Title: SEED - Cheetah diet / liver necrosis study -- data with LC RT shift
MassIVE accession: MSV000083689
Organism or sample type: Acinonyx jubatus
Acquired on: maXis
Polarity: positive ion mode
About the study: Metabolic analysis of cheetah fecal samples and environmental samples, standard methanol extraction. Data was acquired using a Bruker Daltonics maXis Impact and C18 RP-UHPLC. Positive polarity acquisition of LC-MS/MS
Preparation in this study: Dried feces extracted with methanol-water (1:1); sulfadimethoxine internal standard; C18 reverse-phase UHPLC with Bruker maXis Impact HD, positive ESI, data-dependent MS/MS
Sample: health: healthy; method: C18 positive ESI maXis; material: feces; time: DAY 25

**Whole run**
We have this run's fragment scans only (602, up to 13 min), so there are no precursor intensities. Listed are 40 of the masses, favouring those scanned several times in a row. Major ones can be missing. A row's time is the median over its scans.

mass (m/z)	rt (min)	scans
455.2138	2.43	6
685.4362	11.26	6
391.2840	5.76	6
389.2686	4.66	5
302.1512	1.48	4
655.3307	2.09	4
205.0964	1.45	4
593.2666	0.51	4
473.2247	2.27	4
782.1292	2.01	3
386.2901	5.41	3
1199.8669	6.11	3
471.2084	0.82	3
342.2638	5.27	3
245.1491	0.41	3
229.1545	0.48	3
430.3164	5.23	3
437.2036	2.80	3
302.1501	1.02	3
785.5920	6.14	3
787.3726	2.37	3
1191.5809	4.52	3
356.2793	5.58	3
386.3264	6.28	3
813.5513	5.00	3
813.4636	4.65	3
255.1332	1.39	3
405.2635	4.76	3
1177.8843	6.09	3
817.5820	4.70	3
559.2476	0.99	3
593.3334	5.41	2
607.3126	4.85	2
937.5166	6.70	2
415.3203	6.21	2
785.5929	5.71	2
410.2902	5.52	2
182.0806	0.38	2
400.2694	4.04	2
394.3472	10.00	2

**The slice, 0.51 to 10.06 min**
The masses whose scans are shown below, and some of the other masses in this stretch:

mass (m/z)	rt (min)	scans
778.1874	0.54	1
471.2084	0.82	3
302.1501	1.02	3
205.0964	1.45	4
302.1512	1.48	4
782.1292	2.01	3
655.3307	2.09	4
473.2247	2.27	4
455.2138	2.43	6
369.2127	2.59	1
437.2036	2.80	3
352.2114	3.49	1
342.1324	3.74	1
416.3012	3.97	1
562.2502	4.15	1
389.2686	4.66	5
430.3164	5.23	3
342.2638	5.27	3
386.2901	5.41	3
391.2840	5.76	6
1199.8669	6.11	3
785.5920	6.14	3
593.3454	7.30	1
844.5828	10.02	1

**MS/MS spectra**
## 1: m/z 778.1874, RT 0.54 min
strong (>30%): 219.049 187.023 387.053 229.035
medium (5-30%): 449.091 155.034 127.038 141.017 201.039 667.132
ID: Small ions: 155.034 C7H7O4+. No formula scored well. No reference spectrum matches.

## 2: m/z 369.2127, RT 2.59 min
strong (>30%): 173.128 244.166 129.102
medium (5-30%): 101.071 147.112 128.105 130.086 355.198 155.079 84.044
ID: Best ion formula, uncertain: C17H29N4O5+. Another ion of the same compound would help confirm this. Confidence 0.59.

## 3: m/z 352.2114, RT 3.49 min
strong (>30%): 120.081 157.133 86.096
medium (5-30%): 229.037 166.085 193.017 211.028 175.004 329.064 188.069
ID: Peaks explained: 188.069 C11H10NO2+, 166.085 C9H12NO2+, 120.081 C8H10N+, 86.096 C5H12N+. Best ion formula, uncertain: C19H30NO5+. Confidence 0.87.

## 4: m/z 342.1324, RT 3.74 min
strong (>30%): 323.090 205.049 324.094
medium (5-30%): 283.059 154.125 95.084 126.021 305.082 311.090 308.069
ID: Neutral losses: C3H9N to 283.059. Peaks explained: 311.090 C18H15O5+, 283.059 C16H11O5+, 205.049 C11H9O4+, 95.084 C7H11+. Best ion formula, uncertain: C19H20NO5+. Much of the strong signal is not assigned to this ion.

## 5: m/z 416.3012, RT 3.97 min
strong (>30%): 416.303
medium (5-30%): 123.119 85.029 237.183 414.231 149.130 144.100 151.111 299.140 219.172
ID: No formula scored well. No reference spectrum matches.

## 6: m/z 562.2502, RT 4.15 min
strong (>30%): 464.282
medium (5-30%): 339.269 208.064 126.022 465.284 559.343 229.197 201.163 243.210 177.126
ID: Assigned product ions: 464.282 C26H42NO4S+, 243.210 C18H27+, 229.197 C14H29S+, 208.064 C7H14NO4S+, 201.163 C15H21+, 126.022 C2H8NO3S+. C26H44NO8S2+; most likely C26H45NO9S2 as [M+H-H2O]+. No structure assigned. Confidence 0.88.

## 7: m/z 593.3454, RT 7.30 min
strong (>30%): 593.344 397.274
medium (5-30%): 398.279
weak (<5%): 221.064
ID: C34H50NaO7+; most likely C34H50O7 as [M+Na]+. No structure assigned. This scan alone may not settle the call. Confidence 0.88.

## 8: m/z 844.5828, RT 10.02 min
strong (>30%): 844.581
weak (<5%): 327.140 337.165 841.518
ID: Best ion formula, uncertain: C47H84NNaO8P+.

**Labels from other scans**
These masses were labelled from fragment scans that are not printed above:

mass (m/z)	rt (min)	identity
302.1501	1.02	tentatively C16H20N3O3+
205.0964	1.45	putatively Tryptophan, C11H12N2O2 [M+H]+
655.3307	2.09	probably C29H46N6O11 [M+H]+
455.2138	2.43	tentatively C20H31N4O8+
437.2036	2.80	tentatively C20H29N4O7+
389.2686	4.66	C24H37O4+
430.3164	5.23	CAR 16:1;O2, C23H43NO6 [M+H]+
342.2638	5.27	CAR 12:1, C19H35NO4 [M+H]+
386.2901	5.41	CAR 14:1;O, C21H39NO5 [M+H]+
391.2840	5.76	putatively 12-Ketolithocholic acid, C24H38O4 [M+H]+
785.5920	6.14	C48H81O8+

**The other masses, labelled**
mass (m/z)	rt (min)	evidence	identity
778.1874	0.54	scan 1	unlabelled
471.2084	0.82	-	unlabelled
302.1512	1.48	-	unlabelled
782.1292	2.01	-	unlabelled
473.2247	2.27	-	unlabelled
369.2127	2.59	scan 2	tentatively C17H29N4O5+
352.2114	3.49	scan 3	tentatively C19H30NO5+
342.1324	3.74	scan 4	tentatively C19H20NO5+ (the spectrum may be mixed)
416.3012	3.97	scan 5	unlabelled
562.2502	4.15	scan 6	probably C26H45NO9S2 [M+H-H2O]+
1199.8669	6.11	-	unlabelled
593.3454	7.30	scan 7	probably C34H50O7 [M+Na]+
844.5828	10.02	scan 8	tentatively C47H84NNaO8P+